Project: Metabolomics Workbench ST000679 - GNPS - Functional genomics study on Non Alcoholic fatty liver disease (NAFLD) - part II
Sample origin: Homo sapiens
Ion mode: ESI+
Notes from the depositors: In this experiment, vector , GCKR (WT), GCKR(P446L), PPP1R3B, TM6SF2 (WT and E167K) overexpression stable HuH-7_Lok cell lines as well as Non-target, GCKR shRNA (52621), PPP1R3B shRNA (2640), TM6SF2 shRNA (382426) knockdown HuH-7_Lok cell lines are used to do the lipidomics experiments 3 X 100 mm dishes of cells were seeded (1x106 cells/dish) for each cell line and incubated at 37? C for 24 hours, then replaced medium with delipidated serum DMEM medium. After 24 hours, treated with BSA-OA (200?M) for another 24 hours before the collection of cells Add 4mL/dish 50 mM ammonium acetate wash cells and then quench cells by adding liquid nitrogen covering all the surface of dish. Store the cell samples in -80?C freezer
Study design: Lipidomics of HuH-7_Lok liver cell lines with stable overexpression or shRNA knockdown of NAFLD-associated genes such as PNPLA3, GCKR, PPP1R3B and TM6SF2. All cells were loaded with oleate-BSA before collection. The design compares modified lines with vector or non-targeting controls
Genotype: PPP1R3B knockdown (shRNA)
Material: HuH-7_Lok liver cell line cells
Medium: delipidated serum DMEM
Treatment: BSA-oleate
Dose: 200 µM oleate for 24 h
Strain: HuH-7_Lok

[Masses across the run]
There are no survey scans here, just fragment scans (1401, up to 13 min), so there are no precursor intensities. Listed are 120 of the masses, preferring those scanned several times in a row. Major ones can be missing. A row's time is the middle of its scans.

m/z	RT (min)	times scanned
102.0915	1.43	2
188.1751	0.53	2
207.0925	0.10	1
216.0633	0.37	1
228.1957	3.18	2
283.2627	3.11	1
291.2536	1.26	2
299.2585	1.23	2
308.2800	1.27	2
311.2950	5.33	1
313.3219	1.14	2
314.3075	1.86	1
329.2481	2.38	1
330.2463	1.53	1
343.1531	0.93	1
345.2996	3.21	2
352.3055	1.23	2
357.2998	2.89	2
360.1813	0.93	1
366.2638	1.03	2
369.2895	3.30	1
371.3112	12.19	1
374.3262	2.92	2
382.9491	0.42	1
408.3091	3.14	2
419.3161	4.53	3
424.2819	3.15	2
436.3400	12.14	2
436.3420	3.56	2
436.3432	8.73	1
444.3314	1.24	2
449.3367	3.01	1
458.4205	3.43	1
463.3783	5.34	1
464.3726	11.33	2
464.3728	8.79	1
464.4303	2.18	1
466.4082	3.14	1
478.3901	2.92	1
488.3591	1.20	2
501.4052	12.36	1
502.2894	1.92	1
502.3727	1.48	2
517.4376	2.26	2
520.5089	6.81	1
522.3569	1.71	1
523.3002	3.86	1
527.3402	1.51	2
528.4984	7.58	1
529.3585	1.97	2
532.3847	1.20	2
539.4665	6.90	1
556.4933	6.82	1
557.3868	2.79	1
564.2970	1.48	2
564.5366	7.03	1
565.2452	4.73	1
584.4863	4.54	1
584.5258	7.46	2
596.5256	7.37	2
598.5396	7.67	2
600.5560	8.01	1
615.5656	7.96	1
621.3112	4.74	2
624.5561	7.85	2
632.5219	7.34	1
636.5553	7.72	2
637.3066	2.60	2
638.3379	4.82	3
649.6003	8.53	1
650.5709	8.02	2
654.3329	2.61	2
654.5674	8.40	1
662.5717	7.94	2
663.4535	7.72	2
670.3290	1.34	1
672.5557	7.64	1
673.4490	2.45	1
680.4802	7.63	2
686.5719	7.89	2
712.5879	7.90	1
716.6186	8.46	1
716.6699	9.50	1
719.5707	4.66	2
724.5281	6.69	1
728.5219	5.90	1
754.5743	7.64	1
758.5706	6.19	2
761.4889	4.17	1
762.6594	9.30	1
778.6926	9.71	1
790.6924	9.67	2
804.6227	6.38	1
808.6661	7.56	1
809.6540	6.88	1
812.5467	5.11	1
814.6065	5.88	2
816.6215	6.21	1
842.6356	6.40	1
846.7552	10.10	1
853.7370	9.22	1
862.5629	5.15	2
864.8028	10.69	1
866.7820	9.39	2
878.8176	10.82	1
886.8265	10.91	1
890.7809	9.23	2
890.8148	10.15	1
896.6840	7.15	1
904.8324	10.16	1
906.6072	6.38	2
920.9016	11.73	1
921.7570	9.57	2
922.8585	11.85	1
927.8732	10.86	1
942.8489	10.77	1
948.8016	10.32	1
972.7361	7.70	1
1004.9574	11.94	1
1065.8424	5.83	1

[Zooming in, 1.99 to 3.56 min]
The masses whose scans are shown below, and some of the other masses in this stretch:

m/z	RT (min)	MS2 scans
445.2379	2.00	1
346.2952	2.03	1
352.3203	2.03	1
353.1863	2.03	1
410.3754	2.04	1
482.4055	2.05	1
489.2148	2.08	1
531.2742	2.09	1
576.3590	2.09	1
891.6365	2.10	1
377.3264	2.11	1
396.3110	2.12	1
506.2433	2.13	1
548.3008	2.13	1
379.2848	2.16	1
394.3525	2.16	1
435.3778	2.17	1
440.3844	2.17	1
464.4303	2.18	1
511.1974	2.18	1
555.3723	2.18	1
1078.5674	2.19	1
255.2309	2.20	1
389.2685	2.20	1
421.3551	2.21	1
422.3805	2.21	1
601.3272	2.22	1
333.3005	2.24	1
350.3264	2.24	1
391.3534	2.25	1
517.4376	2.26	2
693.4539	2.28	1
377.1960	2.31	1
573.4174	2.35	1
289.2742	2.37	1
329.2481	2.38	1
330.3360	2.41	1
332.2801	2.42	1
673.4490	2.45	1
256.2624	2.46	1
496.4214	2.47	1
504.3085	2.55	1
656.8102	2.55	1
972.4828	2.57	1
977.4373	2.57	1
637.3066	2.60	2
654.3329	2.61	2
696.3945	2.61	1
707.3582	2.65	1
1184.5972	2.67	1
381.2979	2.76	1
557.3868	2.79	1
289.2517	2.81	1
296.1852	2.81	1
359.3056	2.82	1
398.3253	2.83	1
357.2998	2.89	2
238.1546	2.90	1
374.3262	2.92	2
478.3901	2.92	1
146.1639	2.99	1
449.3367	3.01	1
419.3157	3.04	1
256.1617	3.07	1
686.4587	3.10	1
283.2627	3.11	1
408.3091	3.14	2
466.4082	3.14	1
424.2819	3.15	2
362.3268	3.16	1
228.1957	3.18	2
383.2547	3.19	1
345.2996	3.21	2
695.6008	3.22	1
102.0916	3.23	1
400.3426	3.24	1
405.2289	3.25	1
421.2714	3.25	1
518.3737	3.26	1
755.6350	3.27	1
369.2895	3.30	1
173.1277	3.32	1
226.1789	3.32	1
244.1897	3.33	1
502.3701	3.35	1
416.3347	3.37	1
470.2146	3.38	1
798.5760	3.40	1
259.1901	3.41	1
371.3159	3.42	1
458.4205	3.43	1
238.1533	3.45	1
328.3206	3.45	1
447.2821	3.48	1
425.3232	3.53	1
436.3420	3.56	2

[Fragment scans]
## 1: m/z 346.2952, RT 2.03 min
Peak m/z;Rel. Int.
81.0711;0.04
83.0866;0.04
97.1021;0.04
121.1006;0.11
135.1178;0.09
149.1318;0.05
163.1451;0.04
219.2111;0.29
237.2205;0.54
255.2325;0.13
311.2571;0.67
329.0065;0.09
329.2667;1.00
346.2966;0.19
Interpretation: The ion is C19H40NO4+. Confidence 1.00. Likely class: Glycerolipids.

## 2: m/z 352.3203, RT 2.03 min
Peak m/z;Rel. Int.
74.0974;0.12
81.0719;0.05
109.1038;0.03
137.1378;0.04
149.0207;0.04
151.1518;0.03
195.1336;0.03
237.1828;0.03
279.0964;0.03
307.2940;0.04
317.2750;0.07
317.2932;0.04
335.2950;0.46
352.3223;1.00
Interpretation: The ion is C22H42NO2+. This scan alone may not settle the call. Confidence 0.98.

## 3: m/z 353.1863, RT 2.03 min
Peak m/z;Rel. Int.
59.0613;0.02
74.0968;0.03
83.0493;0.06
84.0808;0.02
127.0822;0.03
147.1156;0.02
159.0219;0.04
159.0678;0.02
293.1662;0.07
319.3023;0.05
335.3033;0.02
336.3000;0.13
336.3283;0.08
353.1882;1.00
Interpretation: Ion formula probably C21H25N2O3+.

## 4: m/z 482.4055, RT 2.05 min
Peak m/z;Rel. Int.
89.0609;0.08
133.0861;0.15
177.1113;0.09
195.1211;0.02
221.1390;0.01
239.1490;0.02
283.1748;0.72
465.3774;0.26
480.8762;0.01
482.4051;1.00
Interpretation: Likely formula C25H52O7 ([M+NH4]+, ion C25H56NO7+). Confidence 0.94. Likely class: Organooxygen compounds.
Candidates for C25H52O7 [M+NH4]+, with the chance of each: CCCCCCCCCCCCCOCCOCCOCCOCCOCCOCCO: 22% | CCCCCCCCCCCC(C)OCCOCCOCCOCCOCCOCCO (in silico): 10% | not listed: 68%

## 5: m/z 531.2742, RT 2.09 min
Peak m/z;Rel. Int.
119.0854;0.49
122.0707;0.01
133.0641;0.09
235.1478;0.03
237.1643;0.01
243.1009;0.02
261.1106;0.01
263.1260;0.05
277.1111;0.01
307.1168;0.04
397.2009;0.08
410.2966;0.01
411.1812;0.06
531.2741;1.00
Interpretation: Ion formula probably C33H39O6+. This ion alone may not settle the call. Confidence 0.86.

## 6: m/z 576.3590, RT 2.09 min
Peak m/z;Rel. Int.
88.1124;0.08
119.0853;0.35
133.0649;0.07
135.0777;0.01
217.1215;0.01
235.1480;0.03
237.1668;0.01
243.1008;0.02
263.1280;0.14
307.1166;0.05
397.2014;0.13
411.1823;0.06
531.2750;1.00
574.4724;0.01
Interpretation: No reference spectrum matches. Formula: undetermined. Low-mass fragments fit 119.0853 C9H11+, 88.1124 C5H14N+.

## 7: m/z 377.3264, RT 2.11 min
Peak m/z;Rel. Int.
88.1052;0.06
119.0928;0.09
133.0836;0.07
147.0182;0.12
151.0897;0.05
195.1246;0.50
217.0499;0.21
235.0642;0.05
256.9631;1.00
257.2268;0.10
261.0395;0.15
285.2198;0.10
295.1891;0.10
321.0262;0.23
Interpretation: Ion formula probably C21H45O5+. This scan alone may not settle the call.

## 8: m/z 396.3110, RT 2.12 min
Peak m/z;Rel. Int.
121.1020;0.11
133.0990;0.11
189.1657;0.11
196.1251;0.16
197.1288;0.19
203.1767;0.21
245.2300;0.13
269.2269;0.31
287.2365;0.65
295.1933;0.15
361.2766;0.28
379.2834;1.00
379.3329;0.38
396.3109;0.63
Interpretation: A weak lead: MG 20:4, C23H38O4, [M+NH4]+. This scan alone may not settle the call. Confidence 0.58.

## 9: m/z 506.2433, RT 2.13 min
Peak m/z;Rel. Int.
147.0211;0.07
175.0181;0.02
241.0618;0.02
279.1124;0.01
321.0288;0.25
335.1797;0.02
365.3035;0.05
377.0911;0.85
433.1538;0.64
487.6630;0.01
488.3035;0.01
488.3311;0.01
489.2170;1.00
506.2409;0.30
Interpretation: Likely formula C23H38O7P2 ([M+NH4]+, ion C23H42NO7P2+). Confidence 0.81.
Candidates for C23H38O7P2 [M+NH4]+, with the chance of each: CC(C)(C)c1cc(C(C)(C)C)c(OP2OCC3(CO2)COP(=O)(O)OC3)c(C(C)(C)C)c1 (in silico): 18% | not listed: 82%

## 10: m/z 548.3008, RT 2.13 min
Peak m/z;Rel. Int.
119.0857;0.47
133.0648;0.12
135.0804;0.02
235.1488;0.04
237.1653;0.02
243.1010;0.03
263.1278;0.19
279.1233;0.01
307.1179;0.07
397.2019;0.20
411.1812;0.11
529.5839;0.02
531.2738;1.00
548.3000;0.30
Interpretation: Likely formula C33H38O6 ([M+NH4]+, ion C33H42NO6+). Confidence 0.90.

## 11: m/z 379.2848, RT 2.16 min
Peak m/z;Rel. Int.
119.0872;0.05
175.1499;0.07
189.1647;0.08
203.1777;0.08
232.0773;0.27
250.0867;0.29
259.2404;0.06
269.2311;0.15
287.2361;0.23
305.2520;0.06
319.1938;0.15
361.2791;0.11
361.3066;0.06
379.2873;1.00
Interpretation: Appears at about the same time as scan 8, and together they fit one molecule, C23H38O4, as [M+NH4]+ there and [M+H]+ here. From this scan alone: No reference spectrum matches. Formula: undetermined.

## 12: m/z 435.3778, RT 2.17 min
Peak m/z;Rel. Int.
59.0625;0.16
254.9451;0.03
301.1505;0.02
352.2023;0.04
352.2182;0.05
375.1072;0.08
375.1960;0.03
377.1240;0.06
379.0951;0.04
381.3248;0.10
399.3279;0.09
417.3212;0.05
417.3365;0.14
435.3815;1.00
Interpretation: Ion formula probably C23H51N2O5+. This ion alone may not settle the call.

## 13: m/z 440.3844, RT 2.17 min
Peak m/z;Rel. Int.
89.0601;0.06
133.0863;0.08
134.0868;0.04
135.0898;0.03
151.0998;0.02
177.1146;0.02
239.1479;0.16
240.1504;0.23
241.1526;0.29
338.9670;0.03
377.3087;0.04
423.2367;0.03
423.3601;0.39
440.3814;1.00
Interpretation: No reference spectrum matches. Formula: undetermined. Low-mass fragments fit 133.0863 C6H13O3+, 89.0601 C4H9O2+.

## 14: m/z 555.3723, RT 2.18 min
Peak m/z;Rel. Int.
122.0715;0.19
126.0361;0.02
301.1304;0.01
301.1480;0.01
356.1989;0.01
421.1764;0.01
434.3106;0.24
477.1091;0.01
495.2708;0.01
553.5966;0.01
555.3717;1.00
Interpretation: Ion formula probably C32H51N4O2S+. Confidence 0.68. Likely class: Diazines.
Candidates for C32H51N4O2S [M]+, with the chance of each: CCCCCC=CCC=CCCCCCCCCCC(=O)OCCc1sc[n+](Cc2cnc(C)nc2N)c1C (in silico): 11% | CCCCCC=CCC=CCCCCCCCCCC(=O)Nc1nc(C)ncc1C[n+]1csc(CCO)c1C (in silico): 4% | not listed: 85%

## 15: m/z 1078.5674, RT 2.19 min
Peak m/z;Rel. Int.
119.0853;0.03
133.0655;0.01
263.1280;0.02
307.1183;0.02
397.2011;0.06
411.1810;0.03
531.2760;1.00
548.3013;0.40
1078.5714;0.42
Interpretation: Appears at about the same time as scan 10, and together they fit one molecule, C33H38O6, as [M+NH4]+ there and [2M+NH4]+ here. The ion is then C66H80NO12+.

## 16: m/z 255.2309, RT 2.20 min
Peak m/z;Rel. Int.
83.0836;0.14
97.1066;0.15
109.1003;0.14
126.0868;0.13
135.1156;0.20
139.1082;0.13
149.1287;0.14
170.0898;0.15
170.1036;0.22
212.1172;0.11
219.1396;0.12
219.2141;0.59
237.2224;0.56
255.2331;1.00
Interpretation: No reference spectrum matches. Formula: undetermined.

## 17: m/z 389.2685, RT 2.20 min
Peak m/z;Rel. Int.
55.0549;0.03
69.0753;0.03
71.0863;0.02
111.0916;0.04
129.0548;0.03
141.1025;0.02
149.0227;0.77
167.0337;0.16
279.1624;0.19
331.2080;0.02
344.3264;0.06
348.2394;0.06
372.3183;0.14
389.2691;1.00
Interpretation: Likely formula C24H36O4 ([M+H]+, ion C24H37O4+). Confidence 0.90. Likely class: Benzene and substituted derivatives.
Candidates for C24H36O4 [M+H]+, with the chance of each: 4-O-(2-cyclohexylethyl) 1-O-octyl benzene-1,4-dicarboxylate, CCCCCCCCOC(=O)c1ccc(C(=O)OCCC2CCCCC2)cc1: 10% | 2-hexadec-15-enoxycarbonylbenzoic acid, C=CCCCCCCCCCCCCCCOC(=O)c1ccccc1C(=O)O: 9% | 2-O-(2-ethylcyclohexyl) 1-O-octyl benzene-1,2-dicarboxylate, CCCCCCCCOC(=O)c1ccccc1C(=O)OC1CCCCC1CC: 8% | 2-O-(2-cyclohexylethyl) 1-O-octyl benzene-1,2-dicarboxylate, CCCCCCCCOC(=O)c1ccccc1C(=O)OCCC1CCCCC1: 3% | not listed: 70%

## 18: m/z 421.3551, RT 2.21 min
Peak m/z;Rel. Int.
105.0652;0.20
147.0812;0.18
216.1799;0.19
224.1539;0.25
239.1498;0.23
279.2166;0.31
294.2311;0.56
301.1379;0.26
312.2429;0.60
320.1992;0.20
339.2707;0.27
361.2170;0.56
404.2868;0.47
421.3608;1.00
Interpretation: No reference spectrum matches. Formula: undetermined. Low-mass fragments fit 105.0652 C3H9N2O2+.

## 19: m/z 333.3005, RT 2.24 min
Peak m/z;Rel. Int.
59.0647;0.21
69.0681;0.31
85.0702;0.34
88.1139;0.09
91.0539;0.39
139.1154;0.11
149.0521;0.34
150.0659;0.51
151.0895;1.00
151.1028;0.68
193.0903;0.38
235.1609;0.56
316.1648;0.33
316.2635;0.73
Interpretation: The ion is C19H41O4+. This scan alone may not settle the call.

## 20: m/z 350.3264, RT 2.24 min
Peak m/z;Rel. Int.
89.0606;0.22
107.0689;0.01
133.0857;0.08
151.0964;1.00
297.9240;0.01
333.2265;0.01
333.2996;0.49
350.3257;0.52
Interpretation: Tentatively 2-[2-(2-tridecoxyethoxy)ethoxy]ethanol, CCCCCCCCCCCCCOCCOCCOCCO or a related isomer (C19H40O4, [M+NH4]+). Confidence 0.51. Likely class: Organooxygen compounds.

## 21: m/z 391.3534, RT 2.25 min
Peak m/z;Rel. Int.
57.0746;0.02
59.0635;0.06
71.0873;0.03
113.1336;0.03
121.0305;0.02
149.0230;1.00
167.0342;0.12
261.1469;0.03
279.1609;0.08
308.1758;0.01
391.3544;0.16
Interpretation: The ion is C21H47N2O4+. This ion alone may not settle the call.

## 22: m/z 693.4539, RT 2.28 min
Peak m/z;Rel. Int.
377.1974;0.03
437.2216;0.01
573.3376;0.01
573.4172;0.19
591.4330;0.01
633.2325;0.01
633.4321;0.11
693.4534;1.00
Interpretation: Ion formula probably C34H70KO11+. This ion alone may not settle the call.

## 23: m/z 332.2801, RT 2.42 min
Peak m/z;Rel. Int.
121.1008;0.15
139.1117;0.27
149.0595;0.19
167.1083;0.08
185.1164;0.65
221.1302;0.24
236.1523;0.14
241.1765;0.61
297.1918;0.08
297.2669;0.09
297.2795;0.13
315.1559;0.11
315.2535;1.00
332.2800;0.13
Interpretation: Ion formula probably C18H38NO4+. This ion alone may not settle the call.

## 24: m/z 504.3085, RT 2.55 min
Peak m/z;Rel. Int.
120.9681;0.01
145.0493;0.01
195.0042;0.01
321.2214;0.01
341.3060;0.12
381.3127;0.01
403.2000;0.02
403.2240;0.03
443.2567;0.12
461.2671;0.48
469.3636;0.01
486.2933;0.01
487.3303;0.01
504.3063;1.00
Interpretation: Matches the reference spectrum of LPE 18:0: C23H48NO7P, ion [M+Na]+. (lysophosphatidylethanolamine)

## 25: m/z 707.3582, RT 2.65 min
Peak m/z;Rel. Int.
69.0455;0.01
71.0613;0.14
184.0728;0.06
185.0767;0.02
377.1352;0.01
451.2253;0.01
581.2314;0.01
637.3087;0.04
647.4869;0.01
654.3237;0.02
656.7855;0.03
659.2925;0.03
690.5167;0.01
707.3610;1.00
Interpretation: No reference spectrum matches. Formula: undetermined. Low-mass fragments fit 71.0613 C3H7N2+, 69.0455 C3H5N2+.

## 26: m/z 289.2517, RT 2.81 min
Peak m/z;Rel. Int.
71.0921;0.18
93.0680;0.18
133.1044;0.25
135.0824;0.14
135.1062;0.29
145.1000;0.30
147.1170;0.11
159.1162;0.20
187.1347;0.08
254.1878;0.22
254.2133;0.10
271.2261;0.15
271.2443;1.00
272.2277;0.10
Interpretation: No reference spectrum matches. Formula: undetermined. Low-mass fragments fit 159.1162 C12H15+, 147.1170 C11H15+.

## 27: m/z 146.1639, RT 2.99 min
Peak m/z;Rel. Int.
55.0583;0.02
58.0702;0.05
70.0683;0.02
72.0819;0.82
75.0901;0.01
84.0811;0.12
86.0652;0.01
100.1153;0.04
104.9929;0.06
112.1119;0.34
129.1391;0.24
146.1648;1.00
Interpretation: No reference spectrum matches. Formula: undetermined. Low-mass fragments fit 129.1391 C7H17N2+.

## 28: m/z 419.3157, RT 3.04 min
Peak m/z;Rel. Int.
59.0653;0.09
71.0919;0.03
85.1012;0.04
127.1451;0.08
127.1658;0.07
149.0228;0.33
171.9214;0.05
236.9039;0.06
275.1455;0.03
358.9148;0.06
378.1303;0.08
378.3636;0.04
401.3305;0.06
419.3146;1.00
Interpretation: Likely formula C26H42O4 ([M+H]+, ion C26H43O4+).

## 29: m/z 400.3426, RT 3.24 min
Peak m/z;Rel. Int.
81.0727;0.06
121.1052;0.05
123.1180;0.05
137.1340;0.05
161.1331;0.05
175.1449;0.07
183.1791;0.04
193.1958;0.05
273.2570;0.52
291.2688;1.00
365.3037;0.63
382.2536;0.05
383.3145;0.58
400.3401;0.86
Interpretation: The ion is C23H46NO4+. Confidence 1.00.

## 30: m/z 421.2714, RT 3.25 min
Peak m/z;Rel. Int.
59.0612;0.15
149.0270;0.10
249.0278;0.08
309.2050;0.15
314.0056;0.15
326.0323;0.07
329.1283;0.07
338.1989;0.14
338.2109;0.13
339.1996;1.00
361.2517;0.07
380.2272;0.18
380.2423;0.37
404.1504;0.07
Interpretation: The ion is C23H42KO4+. This ion alone may not settle the call.

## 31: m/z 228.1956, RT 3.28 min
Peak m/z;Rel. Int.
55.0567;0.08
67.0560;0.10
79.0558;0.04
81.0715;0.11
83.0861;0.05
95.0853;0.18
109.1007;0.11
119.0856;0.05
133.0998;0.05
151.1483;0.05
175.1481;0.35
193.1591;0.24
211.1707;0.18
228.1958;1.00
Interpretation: The ion is C13H26NO2+. Confidence 1.00. Likely class: Fatty Acyls.

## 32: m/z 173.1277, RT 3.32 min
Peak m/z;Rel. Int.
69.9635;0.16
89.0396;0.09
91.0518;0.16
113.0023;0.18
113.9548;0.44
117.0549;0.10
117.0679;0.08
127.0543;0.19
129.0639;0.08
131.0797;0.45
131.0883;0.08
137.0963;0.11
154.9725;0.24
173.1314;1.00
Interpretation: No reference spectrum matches. Formula: undetermined. Precursor loses C3H6 to 131.0797.

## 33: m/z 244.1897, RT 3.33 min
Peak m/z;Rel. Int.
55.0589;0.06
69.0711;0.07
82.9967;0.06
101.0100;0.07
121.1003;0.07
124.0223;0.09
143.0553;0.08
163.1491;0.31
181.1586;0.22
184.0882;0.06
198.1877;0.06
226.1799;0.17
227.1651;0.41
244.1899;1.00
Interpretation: The ion is C13H26NO3+. Confidence 1.00.
Candidates for C13H25NO3 [M+H]+, with the chance of each: 13-amino-13-oxotridecanoic acid, NC(=O)CCCCCCCCCCCC(=O)O (in silico): 11% | not listed: 89%

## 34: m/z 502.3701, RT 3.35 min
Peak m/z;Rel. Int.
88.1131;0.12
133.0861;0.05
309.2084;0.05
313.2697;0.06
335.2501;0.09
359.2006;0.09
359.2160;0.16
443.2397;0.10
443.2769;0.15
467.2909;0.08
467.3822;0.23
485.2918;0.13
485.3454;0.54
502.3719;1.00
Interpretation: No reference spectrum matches. Formula: undetermined. Precursor loses NH3 to 485.3454. Low-mass fragments fit 88.1131 C5H14N+.

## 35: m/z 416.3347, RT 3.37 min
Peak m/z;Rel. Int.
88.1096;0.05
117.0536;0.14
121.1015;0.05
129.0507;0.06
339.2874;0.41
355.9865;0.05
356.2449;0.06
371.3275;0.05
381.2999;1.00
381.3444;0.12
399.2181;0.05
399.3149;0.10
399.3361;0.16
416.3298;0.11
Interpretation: Ion formula probably C23H46NO5+.

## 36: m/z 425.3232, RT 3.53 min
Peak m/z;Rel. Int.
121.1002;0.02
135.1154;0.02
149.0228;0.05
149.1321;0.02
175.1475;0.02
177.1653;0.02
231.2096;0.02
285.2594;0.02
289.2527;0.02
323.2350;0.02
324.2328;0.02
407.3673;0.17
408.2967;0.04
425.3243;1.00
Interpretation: Ion formula probably C23H46NaO5+. This ion alone may not settle the call.

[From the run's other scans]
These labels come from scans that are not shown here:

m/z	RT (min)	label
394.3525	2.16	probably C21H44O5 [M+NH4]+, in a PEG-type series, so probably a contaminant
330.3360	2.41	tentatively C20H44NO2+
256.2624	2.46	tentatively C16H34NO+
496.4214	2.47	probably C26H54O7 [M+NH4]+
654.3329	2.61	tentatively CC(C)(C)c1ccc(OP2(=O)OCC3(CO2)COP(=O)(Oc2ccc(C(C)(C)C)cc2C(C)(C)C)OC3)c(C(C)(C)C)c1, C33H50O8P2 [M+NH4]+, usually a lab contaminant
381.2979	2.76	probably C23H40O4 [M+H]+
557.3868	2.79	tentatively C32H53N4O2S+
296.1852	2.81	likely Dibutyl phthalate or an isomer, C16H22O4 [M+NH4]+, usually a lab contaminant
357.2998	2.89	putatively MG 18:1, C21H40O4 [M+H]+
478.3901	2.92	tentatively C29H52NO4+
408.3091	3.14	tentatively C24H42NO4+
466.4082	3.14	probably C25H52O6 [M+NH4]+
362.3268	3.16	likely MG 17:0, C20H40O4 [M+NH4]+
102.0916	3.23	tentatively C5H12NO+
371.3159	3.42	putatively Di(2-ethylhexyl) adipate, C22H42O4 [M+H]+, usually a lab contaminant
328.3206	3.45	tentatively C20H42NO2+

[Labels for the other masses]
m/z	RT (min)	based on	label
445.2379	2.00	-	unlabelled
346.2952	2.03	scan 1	C19H40NO4+
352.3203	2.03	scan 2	probably C22H42NO2+
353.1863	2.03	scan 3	tentatively C21H25N2O3+
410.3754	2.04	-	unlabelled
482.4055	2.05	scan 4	probably C25H52O7 [M+NH4]+, in a PEG-type series, so probably a contaminant
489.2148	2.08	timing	probably [M+H]+ of the molecule that gives 506.2433 (C23H38O7P2)
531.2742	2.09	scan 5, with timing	probably [M+H]+ of the molecule that gives 548.3008 (C33H38O6)
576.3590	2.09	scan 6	unlabelled
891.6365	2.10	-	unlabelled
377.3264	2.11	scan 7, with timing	probably [M+H]+ of the molecule that gives 394.3525 (C21H44O5), in a PEG-type series, so probably a contaminant
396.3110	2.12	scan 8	tentatively MG 20:4, C23H38O4 [M+NH4]+
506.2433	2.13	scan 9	probably C23H38O7P2 [M+NH4]+
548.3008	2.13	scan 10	probably C33H38O6 [M+NH4]+
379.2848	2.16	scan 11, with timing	probably [M+H]+ of the molecule that gives 396.3110 (tentatively MG 20:4)
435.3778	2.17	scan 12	tentatively C23H51N2O5+
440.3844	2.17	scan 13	unlabelled
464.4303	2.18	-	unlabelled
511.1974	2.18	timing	probably [M+Na]+ of the molecule that gives 506.2433 (C23H38O7P2)
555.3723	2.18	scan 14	tentatively C32H51N4O2S+
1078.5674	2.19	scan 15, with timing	probably [2M+NH4]+ of the molecule that gives 548.3008 (C33H38O6)
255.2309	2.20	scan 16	unlabelled
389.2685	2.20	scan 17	probably C24H36O4 [M+H]+
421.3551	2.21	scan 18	unlabelled
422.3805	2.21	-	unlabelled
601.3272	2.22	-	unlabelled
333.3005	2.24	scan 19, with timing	probably [M+H]+ of the molecule that gives 350.3264 (tentatively 2-[2-(2-tridecoxyethoxy)ethoxy]ethanol or an isomer), usually a lab contaminant
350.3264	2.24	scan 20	tentatively 2-[2-(2-tridecoxyethoxy)ethoxy]ethanol or an isomer, C19H40O4 [M+NH4]+, usually a lab contaminant
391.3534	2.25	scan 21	probably C21H47N2O4+
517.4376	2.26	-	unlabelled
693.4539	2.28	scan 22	tentatively C34H70KO11+
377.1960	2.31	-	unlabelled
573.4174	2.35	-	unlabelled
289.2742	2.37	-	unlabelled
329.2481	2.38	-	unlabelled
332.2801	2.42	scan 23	tentatively C18H38NO4+
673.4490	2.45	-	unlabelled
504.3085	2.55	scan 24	putatively LPE 18:0, C23H48NO7P [M+Na]+
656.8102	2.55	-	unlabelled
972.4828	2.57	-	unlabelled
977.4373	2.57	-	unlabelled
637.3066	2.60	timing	probably [M+H]+ of the molecule that gives 654.3329 (C33H50O8P2), usually a lab contaminant
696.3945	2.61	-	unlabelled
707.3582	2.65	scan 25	unlabelled
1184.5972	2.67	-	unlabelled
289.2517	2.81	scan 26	unlabelled
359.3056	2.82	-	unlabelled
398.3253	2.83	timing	probably [M+NH4]+ of the molecule that gives 381.2979 (C23H40O4)
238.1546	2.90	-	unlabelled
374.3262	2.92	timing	probably [M+NH4]+ of the molecule that gives 357.2998 (putatively MG 18:1)
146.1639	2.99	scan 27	unlabelled
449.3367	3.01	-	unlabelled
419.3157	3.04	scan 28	probably C26H42O4 [M+H]+
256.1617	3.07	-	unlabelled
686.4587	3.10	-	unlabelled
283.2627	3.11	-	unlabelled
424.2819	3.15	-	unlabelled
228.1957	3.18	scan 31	C13H26NO2+
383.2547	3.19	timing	probably [M+K]+ of the molecule that gives 362.3268 (likely MG 17:0)
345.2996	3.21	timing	probably [M+H]+ of the molecule that gives 362.3268 (likely MG 17:0)
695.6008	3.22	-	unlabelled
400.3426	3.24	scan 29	C23H46NO4+
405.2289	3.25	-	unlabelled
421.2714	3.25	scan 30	probably C23H42KO4+
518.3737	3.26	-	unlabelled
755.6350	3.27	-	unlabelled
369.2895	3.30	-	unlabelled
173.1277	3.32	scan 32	unlabelled
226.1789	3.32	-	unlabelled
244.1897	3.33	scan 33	C13H26NO3+
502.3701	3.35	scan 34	unlabelled
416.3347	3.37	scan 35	tentatively C23H46NO5+
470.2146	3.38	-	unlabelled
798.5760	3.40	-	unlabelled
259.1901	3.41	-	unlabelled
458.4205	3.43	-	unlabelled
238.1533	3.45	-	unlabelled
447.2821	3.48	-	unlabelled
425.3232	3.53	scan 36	tentatively C23H46NaO5+
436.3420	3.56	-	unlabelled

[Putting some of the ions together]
- At 2.12 min, 2 masses probably come from one molecule, tentatively MG 20:4 (C23H38O4): 396.3110 [M+NH4]+ and 379.2848 [M+H]+.
- At 2.13 min, 3 masses probably come from one molecule, C23H38O7P2: 506.2433 [M+NH4]+, 489.2148 [M+H]+ and 511.1974 [M+Na]+.
- At 2.13 min, 3 masses probably come from one molecule, C33H38O6: 548.3008 [M+NH4]+, 531.2742 [M+H]+ and 1078.5674 [2M+NH4]+.
- At 2.16 min, 2 masses probably come from one molecule, C21H44O5, in a PEG-type series, so probably a contaminant: 394.3525 [M+NH4]+ and 377.3264 [M+H]+.
- At 2.24 min, 2 masses probably come from one molecule, tentatively 2-[2-(2-tridecoxyethoxy)ethoxy]ethanol or an isomer (C19H40O4), usually a lab contaminant: 350.3264 [M+NH4]+ and 333.3005 [M+H]+.
- At 2.61 min, 2 masses probably come from one molecule, tentatively CC(C)(C)c1ccc(OP2(=O)OCC3(CO2)COP(=O)(Oc2ccc(C(C)(C)C)cc2C(C)(C)C)OC3)c(C(C)(C)C)c1 (C33H50O8P2), usually a lab contaminant: 654.3329 [M+NH4]+ and 637.3066 [M+H]+.
- At 2.76 min, 2 masses probably come from one molecule, C23H40O4: 381.2979 [M+H]+ and 398.3253 [M+NH4]+.
- At 2.89 min, 2 masses probably come from one molecule, putatively MG 18:1 (C21H40O4): 357.2998 [M+H]+ and 374.3262 [M+NH4]+.
- At 3.16 min, 3 masses probably come from one molecule, likely MG 17:0 (C20H40O4): 362.3268 [M+NH4]+, 345.2996 [M+H]+ and 383.2547 [M+K]+.